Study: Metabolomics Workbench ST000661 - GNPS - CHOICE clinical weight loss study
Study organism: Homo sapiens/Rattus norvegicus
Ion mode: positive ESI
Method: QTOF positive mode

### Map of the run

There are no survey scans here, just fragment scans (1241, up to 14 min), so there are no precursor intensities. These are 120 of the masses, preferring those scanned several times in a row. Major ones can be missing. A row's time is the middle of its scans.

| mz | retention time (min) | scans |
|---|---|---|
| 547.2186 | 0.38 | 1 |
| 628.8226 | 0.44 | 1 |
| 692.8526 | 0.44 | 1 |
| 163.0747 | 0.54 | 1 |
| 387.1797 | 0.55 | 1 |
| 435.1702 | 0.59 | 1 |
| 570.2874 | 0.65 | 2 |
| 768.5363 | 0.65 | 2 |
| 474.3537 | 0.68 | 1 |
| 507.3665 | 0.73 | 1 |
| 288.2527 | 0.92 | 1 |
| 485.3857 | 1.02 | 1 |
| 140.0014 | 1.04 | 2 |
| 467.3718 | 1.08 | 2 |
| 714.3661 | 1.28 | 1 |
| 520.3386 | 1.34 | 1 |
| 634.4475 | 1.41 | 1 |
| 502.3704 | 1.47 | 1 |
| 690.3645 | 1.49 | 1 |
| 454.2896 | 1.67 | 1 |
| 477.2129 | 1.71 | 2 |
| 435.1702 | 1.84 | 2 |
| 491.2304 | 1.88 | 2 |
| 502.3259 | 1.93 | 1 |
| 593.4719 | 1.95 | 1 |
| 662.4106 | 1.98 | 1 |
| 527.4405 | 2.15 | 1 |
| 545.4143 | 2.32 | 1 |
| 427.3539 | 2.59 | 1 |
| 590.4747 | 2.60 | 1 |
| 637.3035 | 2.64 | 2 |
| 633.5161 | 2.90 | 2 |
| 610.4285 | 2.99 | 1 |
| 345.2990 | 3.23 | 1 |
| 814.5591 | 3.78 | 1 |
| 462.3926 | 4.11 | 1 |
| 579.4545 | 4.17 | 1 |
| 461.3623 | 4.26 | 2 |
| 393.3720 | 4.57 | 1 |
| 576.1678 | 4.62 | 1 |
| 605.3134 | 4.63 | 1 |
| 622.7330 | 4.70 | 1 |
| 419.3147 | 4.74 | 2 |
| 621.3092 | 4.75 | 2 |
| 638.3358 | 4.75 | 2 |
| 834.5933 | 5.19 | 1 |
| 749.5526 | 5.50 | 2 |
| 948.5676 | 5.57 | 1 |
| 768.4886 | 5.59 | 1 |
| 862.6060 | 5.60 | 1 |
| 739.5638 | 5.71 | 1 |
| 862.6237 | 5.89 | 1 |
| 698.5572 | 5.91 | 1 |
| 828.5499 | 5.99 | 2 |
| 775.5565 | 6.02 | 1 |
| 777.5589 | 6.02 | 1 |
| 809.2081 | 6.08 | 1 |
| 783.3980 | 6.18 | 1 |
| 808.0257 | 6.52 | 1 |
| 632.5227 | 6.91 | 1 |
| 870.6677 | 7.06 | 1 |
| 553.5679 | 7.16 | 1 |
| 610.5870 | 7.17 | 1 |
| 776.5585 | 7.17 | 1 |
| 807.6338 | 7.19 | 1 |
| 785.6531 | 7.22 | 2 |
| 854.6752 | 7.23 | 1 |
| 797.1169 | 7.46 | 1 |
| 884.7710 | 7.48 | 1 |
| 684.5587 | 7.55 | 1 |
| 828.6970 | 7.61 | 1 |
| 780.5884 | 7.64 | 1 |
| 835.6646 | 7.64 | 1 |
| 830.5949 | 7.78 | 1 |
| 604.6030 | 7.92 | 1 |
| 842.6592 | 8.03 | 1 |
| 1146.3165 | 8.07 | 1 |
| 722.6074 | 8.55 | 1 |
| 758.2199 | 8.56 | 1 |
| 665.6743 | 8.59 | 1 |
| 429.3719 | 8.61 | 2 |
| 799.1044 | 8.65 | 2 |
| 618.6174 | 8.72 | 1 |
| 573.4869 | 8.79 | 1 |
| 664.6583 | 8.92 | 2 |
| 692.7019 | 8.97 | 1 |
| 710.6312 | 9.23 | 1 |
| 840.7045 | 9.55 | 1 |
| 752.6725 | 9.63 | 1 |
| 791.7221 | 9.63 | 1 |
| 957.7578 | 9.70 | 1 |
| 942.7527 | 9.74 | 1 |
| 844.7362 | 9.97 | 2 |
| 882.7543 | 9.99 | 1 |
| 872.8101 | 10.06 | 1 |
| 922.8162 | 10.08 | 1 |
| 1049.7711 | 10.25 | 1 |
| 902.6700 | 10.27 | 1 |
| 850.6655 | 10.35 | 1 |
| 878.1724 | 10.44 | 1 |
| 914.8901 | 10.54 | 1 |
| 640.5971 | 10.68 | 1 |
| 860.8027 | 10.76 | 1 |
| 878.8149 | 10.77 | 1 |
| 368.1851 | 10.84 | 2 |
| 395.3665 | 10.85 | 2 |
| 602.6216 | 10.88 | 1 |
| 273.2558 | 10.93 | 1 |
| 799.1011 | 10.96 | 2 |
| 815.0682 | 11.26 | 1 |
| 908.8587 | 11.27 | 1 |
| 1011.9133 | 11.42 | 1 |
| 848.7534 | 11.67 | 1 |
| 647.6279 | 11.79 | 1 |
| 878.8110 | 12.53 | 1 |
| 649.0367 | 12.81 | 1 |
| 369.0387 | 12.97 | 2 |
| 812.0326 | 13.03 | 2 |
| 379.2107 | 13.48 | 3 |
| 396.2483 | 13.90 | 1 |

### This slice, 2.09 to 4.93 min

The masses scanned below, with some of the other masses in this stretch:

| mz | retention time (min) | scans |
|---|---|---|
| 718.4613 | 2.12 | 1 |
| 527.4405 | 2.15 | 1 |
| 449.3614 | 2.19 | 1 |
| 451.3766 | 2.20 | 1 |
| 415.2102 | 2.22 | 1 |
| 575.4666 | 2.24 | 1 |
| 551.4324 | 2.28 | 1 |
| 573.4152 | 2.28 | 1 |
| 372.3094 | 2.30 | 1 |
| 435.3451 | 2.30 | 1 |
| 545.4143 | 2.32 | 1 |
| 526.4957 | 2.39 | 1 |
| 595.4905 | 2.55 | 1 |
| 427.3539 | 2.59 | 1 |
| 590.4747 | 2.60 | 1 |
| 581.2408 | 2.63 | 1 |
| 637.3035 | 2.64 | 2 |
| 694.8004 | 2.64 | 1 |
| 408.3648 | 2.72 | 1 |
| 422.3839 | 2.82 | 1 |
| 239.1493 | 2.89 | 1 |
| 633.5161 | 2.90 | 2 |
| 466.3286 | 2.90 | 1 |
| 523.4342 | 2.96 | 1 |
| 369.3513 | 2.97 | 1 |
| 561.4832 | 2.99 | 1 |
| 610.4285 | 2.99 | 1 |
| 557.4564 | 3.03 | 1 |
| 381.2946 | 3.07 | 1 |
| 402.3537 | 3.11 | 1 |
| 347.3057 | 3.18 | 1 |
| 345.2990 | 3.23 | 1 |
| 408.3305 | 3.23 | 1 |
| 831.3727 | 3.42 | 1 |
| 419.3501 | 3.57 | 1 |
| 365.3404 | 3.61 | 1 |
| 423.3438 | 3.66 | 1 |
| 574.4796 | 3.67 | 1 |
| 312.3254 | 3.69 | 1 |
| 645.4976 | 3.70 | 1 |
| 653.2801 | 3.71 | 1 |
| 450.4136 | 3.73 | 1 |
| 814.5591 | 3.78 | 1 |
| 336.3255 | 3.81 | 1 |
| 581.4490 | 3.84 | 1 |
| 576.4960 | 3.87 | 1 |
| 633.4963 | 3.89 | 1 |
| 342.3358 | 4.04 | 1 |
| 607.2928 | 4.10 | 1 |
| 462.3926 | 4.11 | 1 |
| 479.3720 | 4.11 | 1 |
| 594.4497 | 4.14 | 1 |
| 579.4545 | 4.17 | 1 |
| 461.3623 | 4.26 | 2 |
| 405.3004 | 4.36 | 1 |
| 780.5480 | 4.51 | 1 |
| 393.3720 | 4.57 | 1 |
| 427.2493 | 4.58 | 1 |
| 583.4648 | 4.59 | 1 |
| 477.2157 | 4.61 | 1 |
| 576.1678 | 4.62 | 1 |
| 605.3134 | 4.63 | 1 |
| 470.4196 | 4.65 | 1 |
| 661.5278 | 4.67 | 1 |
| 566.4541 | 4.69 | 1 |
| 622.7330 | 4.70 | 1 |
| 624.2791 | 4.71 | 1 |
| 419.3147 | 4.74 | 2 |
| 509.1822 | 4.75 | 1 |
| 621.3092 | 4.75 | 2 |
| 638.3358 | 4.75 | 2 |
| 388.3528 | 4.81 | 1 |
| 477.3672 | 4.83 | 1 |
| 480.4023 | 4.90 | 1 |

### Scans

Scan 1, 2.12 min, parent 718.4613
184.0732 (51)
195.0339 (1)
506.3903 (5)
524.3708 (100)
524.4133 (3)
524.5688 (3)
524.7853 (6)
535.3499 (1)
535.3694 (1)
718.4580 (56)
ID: Formula candidates: C37H69NO10P+ 0.24.

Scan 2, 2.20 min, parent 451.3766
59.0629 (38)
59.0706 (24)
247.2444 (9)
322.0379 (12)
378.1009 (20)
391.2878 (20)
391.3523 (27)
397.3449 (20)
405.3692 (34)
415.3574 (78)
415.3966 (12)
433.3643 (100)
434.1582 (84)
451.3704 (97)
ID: Mass differences fit 2 H2O to 415.3574, 3 H2O to 397.3449.

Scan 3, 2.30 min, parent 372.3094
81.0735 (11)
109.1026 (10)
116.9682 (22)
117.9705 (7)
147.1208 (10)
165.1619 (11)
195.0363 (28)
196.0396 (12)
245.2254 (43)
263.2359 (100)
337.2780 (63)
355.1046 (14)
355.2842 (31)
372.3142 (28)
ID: Ion formula probably C21H42NO4+. A better scan would help confirm this. Estimated probability 0.77.
Fragment ions: 245.2254 C18H29+; 263.2359 C18H31O+; 355.2842 C21H39O4+ loss of NH3; 372.3142 C21H42NO4+ precursor

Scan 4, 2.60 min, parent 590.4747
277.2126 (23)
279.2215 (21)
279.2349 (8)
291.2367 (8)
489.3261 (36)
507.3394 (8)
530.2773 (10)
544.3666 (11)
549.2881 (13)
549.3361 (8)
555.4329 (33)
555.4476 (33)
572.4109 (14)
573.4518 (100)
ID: Ion formula probably C36H64NO5+.

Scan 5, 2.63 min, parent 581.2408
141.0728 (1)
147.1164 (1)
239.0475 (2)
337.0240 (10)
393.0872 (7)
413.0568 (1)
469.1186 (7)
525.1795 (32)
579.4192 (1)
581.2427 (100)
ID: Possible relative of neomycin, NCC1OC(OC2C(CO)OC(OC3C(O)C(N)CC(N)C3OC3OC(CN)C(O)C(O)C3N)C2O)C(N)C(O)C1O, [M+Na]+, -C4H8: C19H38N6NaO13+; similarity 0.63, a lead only. Formula candidates: C23H42NaO15+ 0.19. Mass differences fit C4H8 to 525.1795.

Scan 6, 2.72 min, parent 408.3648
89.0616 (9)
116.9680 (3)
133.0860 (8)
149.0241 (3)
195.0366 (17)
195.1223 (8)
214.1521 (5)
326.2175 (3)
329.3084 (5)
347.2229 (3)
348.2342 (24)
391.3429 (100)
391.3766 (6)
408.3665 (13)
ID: Tentatively 2-[2-[2-(2-tetradecoxyethoxy)ethoxy]ethoxy]ethanol, CCCCCCCCCCCCCCOCCOCCOCCOCCO or a related isomer (C22H46O5, [M+NH4]+). Estimated probability 0.58. Likely class: Organooxygen compounds.
Fragment ions: 195.1223 C8H19O5+; 391.3429 C22H47O5+ loss of NH3; 408.3665 C22H50NO5+ precursor

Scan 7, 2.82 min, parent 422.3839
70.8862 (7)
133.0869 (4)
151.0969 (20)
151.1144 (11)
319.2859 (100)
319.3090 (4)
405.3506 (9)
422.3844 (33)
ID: Likely formula C23H48O5 ([M+NH4]+, ion C23H52NO5+). Estimated probability 0.94.
Fragment ions: 151.0969 C6H15O4+; 319.2859 C18H39O4+ loss of C5H13NO; 422.3844 C23H52NO5+ precursor

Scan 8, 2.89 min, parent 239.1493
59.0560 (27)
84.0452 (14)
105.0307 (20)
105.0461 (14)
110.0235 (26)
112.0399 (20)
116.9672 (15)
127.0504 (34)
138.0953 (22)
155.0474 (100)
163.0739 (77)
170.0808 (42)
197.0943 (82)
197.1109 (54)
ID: Small ions: 127.0504 C5H7N2O2+, 112.0399 C5H6NO2+, 110.0235 C5H4NO2+, 84.0452 C4H6NO+.

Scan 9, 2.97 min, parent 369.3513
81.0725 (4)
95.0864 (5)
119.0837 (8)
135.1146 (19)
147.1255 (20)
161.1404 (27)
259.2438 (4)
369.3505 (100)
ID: Composition C27H45+; not identified further. A better scan would help confirm this.

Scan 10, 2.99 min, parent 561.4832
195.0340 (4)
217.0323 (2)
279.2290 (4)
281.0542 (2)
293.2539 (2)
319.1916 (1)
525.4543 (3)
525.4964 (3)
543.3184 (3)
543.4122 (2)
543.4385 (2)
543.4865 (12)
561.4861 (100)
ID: Ion formula probably C36H65O4+. A better scan would help confirm this.

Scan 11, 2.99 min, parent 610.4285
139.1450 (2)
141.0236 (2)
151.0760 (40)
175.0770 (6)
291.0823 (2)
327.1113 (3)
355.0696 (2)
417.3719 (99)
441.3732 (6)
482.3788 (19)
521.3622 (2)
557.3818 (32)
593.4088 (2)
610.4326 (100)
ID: Likely formula C34H56O8 ([M+NH4]+, ion C34H60NO8+). Estimated probability 0.99.
Chance of each structure for C34H56O8 [M+NH4]+: Cc1c(OC2OC(C(=O)O)C(O)C(O)C2O)cc2c(c1C)OC(C)(CCCC(C)CCCC(C)CCCC(C)C)CC2 (in silico) (0.19); other (0.81)
Fragment ions: 151.0760 C9H11O2+; 417.3719 C28H49O2+ loss of C6H11NO6; 441.3732 C30H49O2+ loss of C4H11NO6; 482.3788 C32H50O3+•; 557.3818 C34H53O6+ loss of 2 H2O + NH3; 610.4326 C34H60NO8+ precursor

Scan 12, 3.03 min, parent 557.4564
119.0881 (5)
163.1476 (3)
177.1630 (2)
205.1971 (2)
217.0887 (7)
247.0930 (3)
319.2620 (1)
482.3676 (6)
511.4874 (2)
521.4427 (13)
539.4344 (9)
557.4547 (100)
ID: Ion formula probably C36H61O4+.

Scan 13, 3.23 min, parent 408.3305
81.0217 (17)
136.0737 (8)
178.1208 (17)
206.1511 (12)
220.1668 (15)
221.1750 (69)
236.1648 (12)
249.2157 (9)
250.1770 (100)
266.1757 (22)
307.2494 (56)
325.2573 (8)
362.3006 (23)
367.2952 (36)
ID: Formula candidates: C21H46NO6+ 0.22.

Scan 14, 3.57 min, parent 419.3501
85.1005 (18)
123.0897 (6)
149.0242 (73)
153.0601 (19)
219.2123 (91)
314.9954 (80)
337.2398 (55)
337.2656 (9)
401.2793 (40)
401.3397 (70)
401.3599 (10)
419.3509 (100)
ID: Mass differences fit H2O to 401.3397. Small ions: 85.1005 C6H13+.

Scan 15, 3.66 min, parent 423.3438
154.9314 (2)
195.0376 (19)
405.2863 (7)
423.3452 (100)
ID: Ion formula probably C26H47O4+. A better scan would help confirm this.

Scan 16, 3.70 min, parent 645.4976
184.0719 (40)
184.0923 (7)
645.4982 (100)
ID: Ion formula probably C35H70N2O6P+. A better scan would help confirm this.

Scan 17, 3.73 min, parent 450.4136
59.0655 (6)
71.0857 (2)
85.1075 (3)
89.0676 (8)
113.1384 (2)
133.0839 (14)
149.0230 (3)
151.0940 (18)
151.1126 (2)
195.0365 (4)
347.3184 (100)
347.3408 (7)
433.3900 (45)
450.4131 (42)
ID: Ion formula probably C25H56NO5+.

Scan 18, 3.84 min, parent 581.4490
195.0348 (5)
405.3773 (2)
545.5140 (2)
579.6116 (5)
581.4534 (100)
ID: Ion formula probably C36H62NaO4+. Another ion of the same compound would help confirm this.

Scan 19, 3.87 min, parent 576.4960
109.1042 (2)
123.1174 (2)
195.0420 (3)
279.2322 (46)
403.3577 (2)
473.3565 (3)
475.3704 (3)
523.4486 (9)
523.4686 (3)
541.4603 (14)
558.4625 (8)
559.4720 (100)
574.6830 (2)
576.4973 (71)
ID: Likely formula C36H62O4 ([M+NH4]+, ion C36H66NO4+). Estimated probability 0.94.
Fragment ions: 279.2322 C18H31O2+; 523.4486 C36H59O2+ loss of 2 H2O + NH3; 541.4603 C36H61O3+ loss of H2O + NH3; 559.4720 C36H63O4+ loss of NH3; 576.4973 C36H66NO4+ precursor

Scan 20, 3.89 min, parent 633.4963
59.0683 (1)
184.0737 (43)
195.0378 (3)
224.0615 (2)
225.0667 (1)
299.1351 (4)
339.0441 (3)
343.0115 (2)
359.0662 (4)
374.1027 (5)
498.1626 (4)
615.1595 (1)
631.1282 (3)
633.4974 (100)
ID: SM 29:1;O2, C34H69N2O6P, [M+H]+; sphingomyelin by its class-specific fragments. Sum composition; the individual chains are not resolved.
Fragment ions: 184.0737 C5H15NO4P+; 633.4974 C34H70N2O6P+ precursor

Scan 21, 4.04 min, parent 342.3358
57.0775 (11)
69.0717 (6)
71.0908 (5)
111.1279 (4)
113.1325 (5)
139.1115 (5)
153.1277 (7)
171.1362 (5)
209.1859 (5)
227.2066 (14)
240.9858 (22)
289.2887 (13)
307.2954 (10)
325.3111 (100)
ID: Composition C21H44NO2+; not identified further. Estimated probability 0.97.
Fragment ions: 113.1325 C8H17+; 139.1115 C9H15O+; 153.1277 C10H17O+; 289.2887 C21H37+ loss of 2 H2O + NH3; 325.3111 C21H41O2+ loss of NH3

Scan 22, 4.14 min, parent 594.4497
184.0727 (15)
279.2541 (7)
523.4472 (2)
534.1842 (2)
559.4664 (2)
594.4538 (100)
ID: Likely formula C31H64NO7P ([M+H]+, ion C31H65NO7P+). Estimated probability 0.78.
Fragment ions: 184.0727 C5H15NO4P+; 523.4472 C29H64O5P+ loss of C2HNO2; 594.4538 C31H65NO7P+ precursor

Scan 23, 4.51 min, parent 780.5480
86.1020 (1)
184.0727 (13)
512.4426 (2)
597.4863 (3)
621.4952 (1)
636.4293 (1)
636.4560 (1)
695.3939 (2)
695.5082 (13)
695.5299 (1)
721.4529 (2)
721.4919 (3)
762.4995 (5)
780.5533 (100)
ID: Lipid: PC 36:5 (C44H78NO8P, [M+H]+). Only the total of carbons and double bonds is known.
Fragment ions: 184.0727 C5H15NO4P+; 695.5082 C43H70NO4P+•; 780.5533 C44H79NO8P+ precursor

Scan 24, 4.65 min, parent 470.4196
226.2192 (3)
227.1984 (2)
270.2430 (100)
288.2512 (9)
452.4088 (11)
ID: Likely formula C28H55NO4 ([M+H]+, ion C28H56NO4+). Estimated probability 0.99. Likely class: Fatty Acyls.
Chance of each structure for C28H55NO4 [M+H]+: 2-[dodecanoyl(2-hydroxyethyl)amino]ethyl dodecanoate, CCCCCCCCCCCC(=O)OCCN(CCO)C(=O)CCCCCCCCCCC (0.43); 2-(2-dodecanoyloxyethylamino)ethyl dodecanoate, CCCCCCCCCCCC(=O)OCCNCCOC(=O)CCCCCCCCCCC (0.08); other (0.49)
Fragment ions: 270.2430 C16H32NO2+; 452.4088 C28H54NO3+ loss of H2O

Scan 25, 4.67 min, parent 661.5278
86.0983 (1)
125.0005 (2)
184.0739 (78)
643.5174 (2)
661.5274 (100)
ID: Likely formula C36H73N2O6P ([M+H]+, ion C36H74N2O6P+). Estimated probability 0.99.
Fragment ions: 184.0739 C5H15NO4P+; 661.5274 C36H74N2O6P+ precursor

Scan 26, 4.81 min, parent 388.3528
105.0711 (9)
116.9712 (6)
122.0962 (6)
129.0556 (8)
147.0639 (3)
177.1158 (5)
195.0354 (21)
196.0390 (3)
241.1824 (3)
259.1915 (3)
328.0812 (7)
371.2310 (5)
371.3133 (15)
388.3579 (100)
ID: Small ions: 129.0556 C6H9O3+, 122.0962 C8H12N+.

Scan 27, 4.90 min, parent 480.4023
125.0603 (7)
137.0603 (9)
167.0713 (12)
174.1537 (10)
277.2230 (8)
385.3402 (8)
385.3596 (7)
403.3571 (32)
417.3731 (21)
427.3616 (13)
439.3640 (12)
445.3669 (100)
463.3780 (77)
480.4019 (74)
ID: Composition C29H54NO4+; not identified further. Estimated probability 0.99.
Fragment ions: 125.0603 C7H9O2+; 137.0603 C8H9O2+; 167.0713 C9H11O3+; 403.3571 C27H47O2+ loss of C2H7NO2; 417.3731 C28H49O2+ loss of CH5NO2; 445.3669 C29H49O3+ loss of H2O + NH3; 463.3780 C29H51O4+ loss of NH3; 480.4019 C29H54NO4+ precursor

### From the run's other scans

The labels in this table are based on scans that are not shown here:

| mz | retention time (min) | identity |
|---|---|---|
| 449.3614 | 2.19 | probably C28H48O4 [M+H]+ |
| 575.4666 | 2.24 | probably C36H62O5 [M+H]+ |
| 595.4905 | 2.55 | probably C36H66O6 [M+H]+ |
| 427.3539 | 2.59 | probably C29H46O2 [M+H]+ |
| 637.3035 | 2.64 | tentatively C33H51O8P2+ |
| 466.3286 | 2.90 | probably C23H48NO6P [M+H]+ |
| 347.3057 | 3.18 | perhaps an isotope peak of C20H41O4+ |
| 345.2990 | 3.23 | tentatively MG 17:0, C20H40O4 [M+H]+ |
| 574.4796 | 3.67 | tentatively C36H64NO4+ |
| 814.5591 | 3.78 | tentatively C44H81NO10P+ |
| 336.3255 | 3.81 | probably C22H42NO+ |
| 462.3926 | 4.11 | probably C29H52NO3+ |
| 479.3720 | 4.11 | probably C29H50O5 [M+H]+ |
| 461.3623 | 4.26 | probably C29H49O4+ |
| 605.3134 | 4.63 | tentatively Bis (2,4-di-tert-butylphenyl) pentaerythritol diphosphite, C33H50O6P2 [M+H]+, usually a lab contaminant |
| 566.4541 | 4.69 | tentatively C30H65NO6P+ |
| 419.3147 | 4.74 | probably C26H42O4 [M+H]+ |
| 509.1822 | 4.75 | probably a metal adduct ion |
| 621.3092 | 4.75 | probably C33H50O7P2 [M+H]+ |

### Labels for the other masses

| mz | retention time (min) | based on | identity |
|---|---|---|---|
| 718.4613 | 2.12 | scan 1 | not assigned |
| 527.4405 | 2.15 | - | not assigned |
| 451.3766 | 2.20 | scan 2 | not assigned |
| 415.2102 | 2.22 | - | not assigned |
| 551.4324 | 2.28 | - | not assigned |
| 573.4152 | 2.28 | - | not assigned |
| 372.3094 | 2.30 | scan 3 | tentatively C21H42NO4+ |
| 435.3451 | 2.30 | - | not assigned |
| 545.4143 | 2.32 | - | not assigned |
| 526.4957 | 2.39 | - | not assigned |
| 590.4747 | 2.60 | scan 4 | tentatively C36H64NO5+ |
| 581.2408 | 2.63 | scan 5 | not assigned |
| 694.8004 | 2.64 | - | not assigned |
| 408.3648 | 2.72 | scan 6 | tentatively 2-[2-[2-(2-tetradecoxyethoxy)ethoxy]ethoxy]ethanol or an isomer, C22H46O5 [M+NH4]+, usually a lab contaminant |
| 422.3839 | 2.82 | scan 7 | probably C23H48O5 [M+NH4]+ |
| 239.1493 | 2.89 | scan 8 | not assigned |
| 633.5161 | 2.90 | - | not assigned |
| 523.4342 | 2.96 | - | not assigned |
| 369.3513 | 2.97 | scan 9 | probably C27H45+ |
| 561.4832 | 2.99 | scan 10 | tentatively C36H65O4+ |
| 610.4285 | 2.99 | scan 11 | probably C34H56O8 [M+NH4]+ |
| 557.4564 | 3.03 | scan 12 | tentatively C36H61O4+ |
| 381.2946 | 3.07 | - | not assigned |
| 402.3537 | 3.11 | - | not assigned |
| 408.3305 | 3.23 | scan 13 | not assigned |
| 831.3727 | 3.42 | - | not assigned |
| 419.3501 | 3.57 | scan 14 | not assigned |
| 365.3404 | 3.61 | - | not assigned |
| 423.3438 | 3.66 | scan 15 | tentatively C26H47O4+ |
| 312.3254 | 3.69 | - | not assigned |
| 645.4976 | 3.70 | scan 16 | tentatively C35H70N2O6P+ |
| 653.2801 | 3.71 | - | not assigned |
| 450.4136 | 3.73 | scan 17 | tentatively C25H56NO5+ |
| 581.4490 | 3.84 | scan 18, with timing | probably [M+Na]+ of the molecule that gives 576.4960 (C36H62O4) |
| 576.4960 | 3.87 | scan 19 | probably C36H62O4 [M+NH4]+ |
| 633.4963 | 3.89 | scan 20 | SM 29:1;O2, C34H69N2O6P [M+H]+ |
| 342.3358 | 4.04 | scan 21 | C21H44NO2+ |
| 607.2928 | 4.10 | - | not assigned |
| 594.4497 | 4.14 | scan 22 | probably C31H64NO7P [M+H]+ |
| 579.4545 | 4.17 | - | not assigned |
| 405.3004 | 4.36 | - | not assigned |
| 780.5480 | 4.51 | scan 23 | PC 36:5, C44H78NO8P [M+H]+ |
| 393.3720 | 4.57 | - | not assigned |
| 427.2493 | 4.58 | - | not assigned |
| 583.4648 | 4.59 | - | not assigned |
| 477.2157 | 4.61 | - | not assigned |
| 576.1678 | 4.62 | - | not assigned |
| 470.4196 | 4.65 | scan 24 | probably C28H55NO4 [M+H]+ |
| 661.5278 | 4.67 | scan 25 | probably C36H73N2O6P [M+H]+ |
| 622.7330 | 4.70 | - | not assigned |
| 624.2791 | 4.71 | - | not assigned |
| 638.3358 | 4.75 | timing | probably [M+NH4]+ of the molecule that gives 621.3092 (C33H50O7P2) |
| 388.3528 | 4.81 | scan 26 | not assigned |
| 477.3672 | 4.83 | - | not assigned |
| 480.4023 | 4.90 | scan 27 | C29H54NO4+ |

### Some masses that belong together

- At 3.87 min, 2 masses probably come from one molecule, C36H62O4: 576.4960 [M+NH4]+ and 581.4490 [M+Na]+.
- At 4.75 min, 2 masses probably come from one molecule, C33H50O7P2: 621.3092 [M+H]+ and 638.3358 [M+NH4]+.